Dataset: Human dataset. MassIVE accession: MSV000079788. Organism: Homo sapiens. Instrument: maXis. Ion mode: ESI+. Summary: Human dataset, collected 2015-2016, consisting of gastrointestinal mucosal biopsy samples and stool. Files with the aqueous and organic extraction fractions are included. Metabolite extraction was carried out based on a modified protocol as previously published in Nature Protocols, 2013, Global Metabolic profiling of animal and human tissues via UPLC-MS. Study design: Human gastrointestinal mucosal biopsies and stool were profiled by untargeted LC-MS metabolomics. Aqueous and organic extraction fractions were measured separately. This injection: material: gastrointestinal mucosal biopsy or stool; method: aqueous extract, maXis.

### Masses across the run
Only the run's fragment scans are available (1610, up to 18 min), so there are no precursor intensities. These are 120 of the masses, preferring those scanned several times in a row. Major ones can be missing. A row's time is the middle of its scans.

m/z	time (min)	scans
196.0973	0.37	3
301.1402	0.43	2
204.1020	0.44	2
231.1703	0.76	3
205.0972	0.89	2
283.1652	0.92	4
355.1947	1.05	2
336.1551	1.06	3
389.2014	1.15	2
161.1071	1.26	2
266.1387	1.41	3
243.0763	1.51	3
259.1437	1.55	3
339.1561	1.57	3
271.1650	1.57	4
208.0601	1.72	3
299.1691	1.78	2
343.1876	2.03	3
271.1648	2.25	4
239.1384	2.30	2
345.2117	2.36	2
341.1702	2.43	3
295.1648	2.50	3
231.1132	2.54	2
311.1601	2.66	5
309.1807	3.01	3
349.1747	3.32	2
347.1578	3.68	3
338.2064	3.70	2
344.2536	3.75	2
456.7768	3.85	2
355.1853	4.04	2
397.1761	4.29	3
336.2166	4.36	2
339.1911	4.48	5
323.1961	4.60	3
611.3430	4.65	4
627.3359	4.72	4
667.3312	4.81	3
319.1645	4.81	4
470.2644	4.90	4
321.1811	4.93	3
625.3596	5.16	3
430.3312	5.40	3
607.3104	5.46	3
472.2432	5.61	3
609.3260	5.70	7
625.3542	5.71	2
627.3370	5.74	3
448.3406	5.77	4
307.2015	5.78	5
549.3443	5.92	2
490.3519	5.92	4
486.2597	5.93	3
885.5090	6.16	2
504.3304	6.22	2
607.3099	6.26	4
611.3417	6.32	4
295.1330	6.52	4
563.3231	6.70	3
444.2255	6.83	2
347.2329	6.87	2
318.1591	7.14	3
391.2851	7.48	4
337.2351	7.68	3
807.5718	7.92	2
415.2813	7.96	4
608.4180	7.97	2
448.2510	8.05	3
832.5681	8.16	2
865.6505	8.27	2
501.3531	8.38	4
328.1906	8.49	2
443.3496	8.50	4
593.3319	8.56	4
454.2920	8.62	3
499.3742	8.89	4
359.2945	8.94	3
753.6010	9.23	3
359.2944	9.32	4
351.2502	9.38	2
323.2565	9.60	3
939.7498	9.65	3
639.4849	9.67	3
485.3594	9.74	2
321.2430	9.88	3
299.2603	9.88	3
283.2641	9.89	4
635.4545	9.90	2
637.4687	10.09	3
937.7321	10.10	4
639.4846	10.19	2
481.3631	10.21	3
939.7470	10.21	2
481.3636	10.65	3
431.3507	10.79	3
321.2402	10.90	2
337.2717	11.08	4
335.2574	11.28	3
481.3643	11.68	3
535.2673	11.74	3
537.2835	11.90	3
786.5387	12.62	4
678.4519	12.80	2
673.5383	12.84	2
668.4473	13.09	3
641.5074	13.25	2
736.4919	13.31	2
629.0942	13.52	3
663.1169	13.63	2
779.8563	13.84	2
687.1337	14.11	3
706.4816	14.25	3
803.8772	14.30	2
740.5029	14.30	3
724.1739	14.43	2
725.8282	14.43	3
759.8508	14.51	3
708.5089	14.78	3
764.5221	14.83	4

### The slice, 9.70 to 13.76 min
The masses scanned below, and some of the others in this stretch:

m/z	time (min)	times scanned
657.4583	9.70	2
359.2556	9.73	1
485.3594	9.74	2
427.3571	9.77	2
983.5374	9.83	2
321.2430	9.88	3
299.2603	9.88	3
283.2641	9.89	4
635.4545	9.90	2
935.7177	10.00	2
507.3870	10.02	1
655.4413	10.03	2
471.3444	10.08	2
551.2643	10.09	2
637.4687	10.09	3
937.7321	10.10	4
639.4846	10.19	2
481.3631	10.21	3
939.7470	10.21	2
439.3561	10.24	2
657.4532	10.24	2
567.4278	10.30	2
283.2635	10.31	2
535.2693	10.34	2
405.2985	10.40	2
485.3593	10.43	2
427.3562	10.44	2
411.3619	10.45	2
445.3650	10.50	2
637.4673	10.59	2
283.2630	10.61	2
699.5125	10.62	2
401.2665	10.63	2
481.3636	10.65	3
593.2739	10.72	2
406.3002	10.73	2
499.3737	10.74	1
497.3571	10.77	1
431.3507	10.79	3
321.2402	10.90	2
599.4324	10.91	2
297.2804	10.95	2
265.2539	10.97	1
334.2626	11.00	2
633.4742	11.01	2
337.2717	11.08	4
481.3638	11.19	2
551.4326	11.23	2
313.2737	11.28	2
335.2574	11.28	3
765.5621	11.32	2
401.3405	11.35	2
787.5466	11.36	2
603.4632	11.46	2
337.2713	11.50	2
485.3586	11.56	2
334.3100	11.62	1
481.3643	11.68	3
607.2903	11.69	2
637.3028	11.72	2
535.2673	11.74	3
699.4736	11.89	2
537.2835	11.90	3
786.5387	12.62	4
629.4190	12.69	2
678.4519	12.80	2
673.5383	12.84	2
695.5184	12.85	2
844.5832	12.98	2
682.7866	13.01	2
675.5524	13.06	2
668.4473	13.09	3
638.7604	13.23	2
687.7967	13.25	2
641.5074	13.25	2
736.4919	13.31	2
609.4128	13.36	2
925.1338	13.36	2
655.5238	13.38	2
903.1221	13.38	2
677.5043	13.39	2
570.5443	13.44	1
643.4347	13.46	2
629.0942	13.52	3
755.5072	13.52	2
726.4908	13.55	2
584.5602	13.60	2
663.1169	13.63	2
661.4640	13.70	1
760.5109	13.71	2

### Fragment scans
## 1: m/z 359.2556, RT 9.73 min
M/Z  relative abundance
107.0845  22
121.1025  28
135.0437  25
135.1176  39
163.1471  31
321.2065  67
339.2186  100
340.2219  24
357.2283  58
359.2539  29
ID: By mass alone: 135.1176 C10H15+.

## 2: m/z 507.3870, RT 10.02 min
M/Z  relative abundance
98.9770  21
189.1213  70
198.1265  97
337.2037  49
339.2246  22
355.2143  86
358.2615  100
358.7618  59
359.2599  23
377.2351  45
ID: Not annotated.

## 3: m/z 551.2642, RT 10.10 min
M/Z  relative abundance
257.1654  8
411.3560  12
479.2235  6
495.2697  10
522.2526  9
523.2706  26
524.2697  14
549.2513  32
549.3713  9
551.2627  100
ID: Fragment formulas: 523.2706 C32H35N4O3+, 257.1654 C16H21N2O+. Ion formula probably C33H35N4O4+.

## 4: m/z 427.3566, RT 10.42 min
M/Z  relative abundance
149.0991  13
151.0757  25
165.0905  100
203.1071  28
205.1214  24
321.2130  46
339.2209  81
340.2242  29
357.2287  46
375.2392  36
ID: Fragment formulas: 203.1071 C13H15O2+, 165.0905 C10H13O2+, 151.0757 C9H11O2+. Ion formula probably C29H47O2+. Some main peaks are unassigned, so the spectrum may be mixed.

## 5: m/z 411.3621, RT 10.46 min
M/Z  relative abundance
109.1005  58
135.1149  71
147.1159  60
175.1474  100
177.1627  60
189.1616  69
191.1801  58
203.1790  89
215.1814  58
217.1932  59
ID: Fragments: 203.1790 C15H23+, 191.1801 C14H23+, 177.1627 C13H21+, 175.1474 C13H19+, 147.1159 C11H15+, 109.1005 C8H13+. C29H47O+; most likely C29H46O as [M+H]+. No structure assigned. Likely class: Prenol lipids.
Structure candidates for C29H46O [M+H]+, most likely first:
CC1(C)CCC2CCC3(C)C(=CCC4C5(C)CCC(=O)C(C)(C)C5CCC43C)C2C1, p=0.26
CC1CCC2(C)CCC3(C)C(=CCC4C5(C)CCC(=O)C(C)C5CCC43C)C2C1C, p=0.03
other, p=0.71

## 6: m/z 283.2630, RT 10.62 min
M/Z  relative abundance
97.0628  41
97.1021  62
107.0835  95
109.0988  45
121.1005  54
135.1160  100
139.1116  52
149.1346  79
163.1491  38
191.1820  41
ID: Ion formula C18H35O2+; adduct and structure open. This scan alone may not settle the call. Some main peaks are unassigned, so the spectrum may be mixed.

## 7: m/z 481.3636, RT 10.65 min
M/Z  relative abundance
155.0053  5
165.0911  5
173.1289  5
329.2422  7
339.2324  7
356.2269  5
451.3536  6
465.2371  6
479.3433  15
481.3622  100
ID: Neutral losses: CH2O to 451.3536.

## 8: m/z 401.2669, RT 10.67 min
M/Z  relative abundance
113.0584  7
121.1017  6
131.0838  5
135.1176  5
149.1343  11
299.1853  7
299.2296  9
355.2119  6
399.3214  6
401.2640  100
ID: By mass alone: 135.1176 C10H15+, 121.1017 C9H13+.

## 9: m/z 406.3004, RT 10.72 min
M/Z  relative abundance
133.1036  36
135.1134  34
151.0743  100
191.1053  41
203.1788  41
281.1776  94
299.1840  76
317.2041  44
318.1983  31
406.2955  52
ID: Unassigned.

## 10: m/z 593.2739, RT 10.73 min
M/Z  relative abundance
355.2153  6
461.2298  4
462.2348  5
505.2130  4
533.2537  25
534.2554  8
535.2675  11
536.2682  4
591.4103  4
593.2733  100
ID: Neutral losses: C2H4O2 to 533.2537, C5H8O4 to 461.2298.

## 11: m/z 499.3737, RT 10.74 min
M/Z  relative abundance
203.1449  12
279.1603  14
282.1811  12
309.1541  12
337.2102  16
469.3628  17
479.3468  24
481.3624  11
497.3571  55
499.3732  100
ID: Neutral losses: H2O to 481.3624, CH2O to 469.3628.

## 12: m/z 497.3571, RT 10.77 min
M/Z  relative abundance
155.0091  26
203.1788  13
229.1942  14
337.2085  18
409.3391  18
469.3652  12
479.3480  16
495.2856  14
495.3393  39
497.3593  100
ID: Neutral losses: H2O to 479.3480.

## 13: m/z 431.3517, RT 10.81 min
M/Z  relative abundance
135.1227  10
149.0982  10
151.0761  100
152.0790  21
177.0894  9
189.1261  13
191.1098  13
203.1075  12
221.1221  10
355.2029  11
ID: Fragments: 203.1075 C13H15O2+, 151.0761 C9H11O2+. Ion formula probably C28H47O3+.

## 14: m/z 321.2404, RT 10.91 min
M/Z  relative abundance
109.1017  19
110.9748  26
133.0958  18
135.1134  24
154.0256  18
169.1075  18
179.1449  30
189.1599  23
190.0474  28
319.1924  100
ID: Ion formula probably C18H34NaO3+. This ion alone may not settle the call. Some main peaks are unassigned, so the spectrum may be mixed.

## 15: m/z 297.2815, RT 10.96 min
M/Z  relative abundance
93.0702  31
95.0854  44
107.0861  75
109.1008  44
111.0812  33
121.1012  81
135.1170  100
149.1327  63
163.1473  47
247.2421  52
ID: By mass alone: 111.0812 C7H11O+, 95.0854 C7H11+, 93.0702 C7H9+.

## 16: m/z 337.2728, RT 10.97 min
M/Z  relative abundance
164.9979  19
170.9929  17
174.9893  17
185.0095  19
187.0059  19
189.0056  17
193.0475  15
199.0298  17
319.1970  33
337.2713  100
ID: Ion formula C19H38NaO3+; adduct and structure open. This ion alone may not settle the call. Some main peaks are unassigned, so the spectrum may be mixed.

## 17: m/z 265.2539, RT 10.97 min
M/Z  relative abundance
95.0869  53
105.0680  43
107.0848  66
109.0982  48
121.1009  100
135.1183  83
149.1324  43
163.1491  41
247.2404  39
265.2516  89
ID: Ion formula probably C18H33O+. This ion alone may not settle the call.

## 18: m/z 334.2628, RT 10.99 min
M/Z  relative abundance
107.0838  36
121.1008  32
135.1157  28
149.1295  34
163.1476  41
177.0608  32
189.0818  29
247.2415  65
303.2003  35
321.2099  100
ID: By mass alone: 121.1008 C9H13+.

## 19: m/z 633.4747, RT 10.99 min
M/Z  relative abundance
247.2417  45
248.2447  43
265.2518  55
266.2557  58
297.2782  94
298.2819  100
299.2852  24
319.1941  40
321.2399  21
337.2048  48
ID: Peaks explained: 337.2048 C16H33O5S+, 319.1941 C16H31O4S+, 297.2782 C19H37O2+, 265.2518 C18H33O+, 247.2417 C18H31+. Ion formula probably C35H69O7S+.

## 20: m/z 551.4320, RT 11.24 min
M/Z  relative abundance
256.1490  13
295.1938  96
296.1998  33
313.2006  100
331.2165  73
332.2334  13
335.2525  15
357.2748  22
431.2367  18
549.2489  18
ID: No annotation.

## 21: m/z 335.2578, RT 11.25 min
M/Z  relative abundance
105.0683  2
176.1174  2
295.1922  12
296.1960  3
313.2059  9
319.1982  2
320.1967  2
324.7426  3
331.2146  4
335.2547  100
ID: Ion formula probably C19H36NaO3+. This ion alone may not settle the call.

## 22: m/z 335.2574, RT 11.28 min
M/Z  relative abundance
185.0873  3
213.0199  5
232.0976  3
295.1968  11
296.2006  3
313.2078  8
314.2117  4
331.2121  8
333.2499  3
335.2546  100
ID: Ion formula probably C19H36NaO3+. This ion alone may not settle the call.

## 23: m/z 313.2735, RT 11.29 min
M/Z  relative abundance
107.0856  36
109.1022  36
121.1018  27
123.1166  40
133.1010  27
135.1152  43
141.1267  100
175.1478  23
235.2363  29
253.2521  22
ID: Fragments: 141.1267 C9H17O+, 123.1166 C9H15+, 107.0856 C8H11+. C19H37O3+; most likely C19H36O3 as [M+H]+. No structure assigned. Likely class: Fatty Acyls.

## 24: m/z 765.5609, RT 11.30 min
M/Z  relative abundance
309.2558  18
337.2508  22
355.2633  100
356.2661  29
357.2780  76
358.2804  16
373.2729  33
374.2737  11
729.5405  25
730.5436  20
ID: Ion formula probably C48H77O7+.
Structure candidates for C48H76O7 [M+H]+, most likely first:
CC(CCC(=O)OC1CCC2(C)C(CCC3C2CC(O)C2(C)C(C(C)CCC(=O)O)CCC32)C1)C1CCC2C3CCC4CC(O)CCC4(C)C3CC(=O)C12C, p=0.24
other, p=0.76

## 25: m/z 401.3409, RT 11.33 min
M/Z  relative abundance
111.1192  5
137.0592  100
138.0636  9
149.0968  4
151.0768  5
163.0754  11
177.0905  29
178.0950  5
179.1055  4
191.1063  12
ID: Candidate ion formulas, none certain: C27H45O2+, score 0.86. Under C27H45O2+: fragments: 191.1063 C12H15O2+, 177.0905 C11H13O2+, 137.0592 C8H9O2+.

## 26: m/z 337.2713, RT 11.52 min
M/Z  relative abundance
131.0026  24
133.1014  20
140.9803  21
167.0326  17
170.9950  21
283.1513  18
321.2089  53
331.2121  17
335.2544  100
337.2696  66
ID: By mass alone: 133.1014 C10H13+.

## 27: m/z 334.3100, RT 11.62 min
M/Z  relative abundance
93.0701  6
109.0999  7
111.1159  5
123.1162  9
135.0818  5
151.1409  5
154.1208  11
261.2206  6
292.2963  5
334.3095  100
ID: Fragment formulas: 123.1162 C9H15+, 93.0701 C7H9+. Ion formula probably C22H40NO+.

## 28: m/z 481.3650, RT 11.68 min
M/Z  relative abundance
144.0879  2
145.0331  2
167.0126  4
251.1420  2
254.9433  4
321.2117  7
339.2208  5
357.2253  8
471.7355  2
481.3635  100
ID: Ion formula C30H50NaO3+; adduct and structure open. This ion alone may not settle the call.

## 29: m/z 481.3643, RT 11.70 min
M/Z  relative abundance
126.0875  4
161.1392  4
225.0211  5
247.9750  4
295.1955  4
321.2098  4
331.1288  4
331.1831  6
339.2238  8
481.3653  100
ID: Ion formula probably C30H50NaO3+. This ion alone may not settle the call.

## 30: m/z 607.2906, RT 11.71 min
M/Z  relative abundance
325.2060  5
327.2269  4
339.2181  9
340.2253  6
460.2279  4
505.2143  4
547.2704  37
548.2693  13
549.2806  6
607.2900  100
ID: Fragment formulas: 547.2704 C34H35N4O3+, 460.2279 C32H30NO2+. Ion formula probably C36H39N4O5+.

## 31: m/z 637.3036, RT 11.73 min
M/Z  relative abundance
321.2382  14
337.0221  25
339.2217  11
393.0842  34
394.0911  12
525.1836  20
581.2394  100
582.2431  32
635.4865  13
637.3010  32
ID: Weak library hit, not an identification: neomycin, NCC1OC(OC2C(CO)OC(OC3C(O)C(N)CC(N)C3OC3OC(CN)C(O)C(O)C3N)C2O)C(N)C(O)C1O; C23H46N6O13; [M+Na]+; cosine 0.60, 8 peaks. Neutral losses: C4H8 to 581.2394.

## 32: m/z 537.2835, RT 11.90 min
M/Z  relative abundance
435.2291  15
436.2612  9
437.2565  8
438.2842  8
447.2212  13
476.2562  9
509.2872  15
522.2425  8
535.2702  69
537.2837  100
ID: Ion formula probably C33H37N4O3+. This scan alone may not settle the call.

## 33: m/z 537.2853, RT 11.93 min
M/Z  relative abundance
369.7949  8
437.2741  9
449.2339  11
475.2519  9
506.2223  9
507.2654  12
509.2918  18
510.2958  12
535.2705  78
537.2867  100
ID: Ion formula probably C33H37N4O3+. This scan alone may not settle the call.

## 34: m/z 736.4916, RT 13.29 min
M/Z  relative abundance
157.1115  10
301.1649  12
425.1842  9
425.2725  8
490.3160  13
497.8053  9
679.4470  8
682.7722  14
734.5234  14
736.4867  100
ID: Ion formula probably C41H71NO8P+.

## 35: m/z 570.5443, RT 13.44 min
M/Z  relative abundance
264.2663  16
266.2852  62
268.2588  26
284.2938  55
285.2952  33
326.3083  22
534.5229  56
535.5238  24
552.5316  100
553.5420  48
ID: Fragment formulas: 552.5316 C35H70NO3+, 534.5229 C35H68NO2+, 284.2938 C18H38NO+, 266.2852 C18H36N+. A weak lead: Cer 35:0;O3, C35H71NO4, [M+H]+.

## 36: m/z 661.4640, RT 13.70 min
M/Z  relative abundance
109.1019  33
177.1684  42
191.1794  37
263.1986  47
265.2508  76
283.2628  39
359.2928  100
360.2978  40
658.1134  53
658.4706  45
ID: Ion formula probably C37H66NaO8+.
Structure candidates for C37H66O8 [M+Na]+, most likely first:
Bullatalicin, CCCCCCCCCCC(O)C1CCC(C(O)CCC(O)C2CCC(CCCCCCCC(O)CC3=CC(C)OC3=O)O2)O1, p=0.20
Purpurediolin, CCCCCC(O)C(O)CCCC(O)C1CCC(C2CCC(C(O)CCCCCCCCCCCCC3=CC(C)OC3=O)O2)O1, p=0.04
other, p=0.76

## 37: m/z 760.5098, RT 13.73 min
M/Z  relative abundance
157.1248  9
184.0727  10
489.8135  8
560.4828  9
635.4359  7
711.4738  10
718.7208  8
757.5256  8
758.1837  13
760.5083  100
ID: Ion formula probably C40H75NO10P+.

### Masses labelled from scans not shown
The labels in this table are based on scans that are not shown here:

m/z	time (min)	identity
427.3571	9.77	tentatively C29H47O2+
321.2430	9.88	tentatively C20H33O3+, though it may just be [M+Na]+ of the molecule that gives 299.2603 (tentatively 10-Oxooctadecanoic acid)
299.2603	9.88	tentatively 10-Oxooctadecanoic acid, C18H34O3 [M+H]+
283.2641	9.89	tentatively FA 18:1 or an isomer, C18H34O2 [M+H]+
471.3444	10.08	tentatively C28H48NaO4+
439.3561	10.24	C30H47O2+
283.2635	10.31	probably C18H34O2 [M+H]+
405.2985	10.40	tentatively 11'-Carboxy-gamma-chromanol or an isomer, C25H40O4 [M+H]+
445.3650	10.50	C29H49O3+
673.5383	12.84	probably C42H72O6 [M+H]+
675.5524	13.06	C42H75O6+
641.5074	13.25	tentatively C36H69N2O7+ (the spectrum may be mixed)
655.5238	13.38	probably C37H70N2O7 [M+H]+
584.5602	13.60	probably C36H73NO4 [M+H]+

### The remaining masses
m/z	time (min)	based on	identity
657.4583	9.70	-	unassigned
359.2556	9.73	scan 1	unassigned
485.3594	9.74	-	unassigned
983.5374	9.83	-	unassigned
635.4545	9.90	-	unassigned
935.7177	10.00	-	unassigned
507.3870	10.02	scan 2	unassigned
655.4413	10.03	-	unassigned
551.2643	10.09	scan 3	tentatively C33H35N4O4+
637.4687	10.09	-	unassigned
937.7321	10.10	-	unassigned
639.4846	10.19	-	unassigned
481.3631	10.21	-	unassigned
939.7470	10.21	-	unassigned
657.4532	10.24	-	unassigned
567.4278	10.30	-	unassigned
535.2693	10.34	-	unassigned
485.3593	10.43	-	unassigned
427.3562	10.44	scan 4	tentatively C29H47O2+ (the spectrum may be mixed)
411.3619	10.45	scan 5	probably C29H46O [M+H]+
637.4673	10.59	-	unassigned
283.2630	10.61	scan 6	probably C18H35O2+ (the spectrum may be mixed)
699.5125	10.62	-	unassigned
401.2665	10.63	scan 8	unassigned
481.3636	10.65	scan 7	unassigned
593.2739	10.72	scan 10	unassigned
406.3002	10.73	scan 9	unassigned
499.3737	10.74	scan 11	unassigned
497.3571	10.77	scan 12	unassigned
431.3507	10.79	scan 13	tentatively C28H47O3+
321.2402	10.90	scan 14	tentatively C18H34NaO3+ (the spectrum may be mixed)
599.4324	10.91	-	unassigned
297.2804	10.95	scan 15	unassigned
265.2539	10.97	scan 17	tentatively C18H33O+
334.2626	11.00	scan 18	unassigned
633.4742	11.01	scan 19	tentatively C35H69O7S+
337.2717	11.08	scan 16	probably C19H38NaO3+ (the spectrum may be mixed)
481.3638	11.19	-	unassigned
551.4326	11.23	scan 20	unassigned
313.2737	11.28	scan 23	probably C19H36O3 [M+H]+
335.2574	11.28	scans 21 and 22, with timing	probably [M+Na]+ of the molecule that gives 313.2737 (C19H36O3)
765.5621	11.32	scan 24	tentatively C48H77O7+
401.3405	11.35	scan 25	unassigned
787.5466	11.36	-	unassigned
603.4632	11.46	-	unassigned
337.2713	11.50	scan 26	unassigned
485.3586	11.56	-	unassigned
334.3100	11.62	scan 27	tentatively C22H40NO+
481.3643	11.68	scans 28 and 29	probably C30H50NaO3+
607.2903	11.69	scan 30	tentatively C36H39N4O5+
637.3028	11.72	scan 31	unassigned
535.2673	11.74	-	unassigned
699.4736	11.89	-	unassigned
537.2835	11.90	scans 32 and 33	tentatively C33H37N4O3+
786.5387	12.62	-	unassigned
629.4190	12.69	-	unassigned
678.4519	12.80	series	likely an ethoxylated polymer, in a series with steps of C2H4O
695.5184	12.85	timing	probably [M+Na]+ of the molecule that gives 673.5383 (C42H72O6)
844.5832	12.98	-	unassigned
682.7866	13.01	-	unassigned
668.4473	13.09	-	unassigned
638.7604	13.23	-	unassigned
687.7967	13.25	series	likely an ethoxylated polymer, in a series with steps of C2H4O
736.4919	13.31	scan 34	tentatively C41H71NO8P+
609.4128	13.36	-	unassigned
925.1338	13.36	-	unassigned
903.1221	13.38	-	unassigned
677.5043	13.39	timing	probably [M+Na]+ of the molecule that gives 655.5238 (C37H70N2O7)
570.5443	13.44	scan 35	tentatively Cer 35:0;O3, C35H71NO4 [M+H]+
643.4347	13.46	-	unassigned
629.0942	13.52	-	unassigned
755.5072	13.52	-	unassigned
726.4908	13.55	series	likely an ethoxylated polymer, in a series with steps of C2H4O
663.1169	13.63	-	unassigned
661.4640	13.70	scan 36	tentatively C37H66NaO8+
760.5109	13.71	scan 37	tentatively C40H75NO10P+, in a PEG-type series, so probably a contaminant

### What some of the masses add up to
- At 11.28 min, 2 masses probably come from one molecule, C19H36O3: 313.2737 [M+H]+ and 335.2574 [M+Na]+.
- At 12.84 min, 2 masses probably come from one molecule, C42H72O6: 673.5383 [M+H]+ and 695.5184 [M+Na]+.
- At 13.38 min, 2 masses probably come from one molecule, C37H70N2O7: 655.5238 [M+H]+ and 677.5043 [M+Na]+.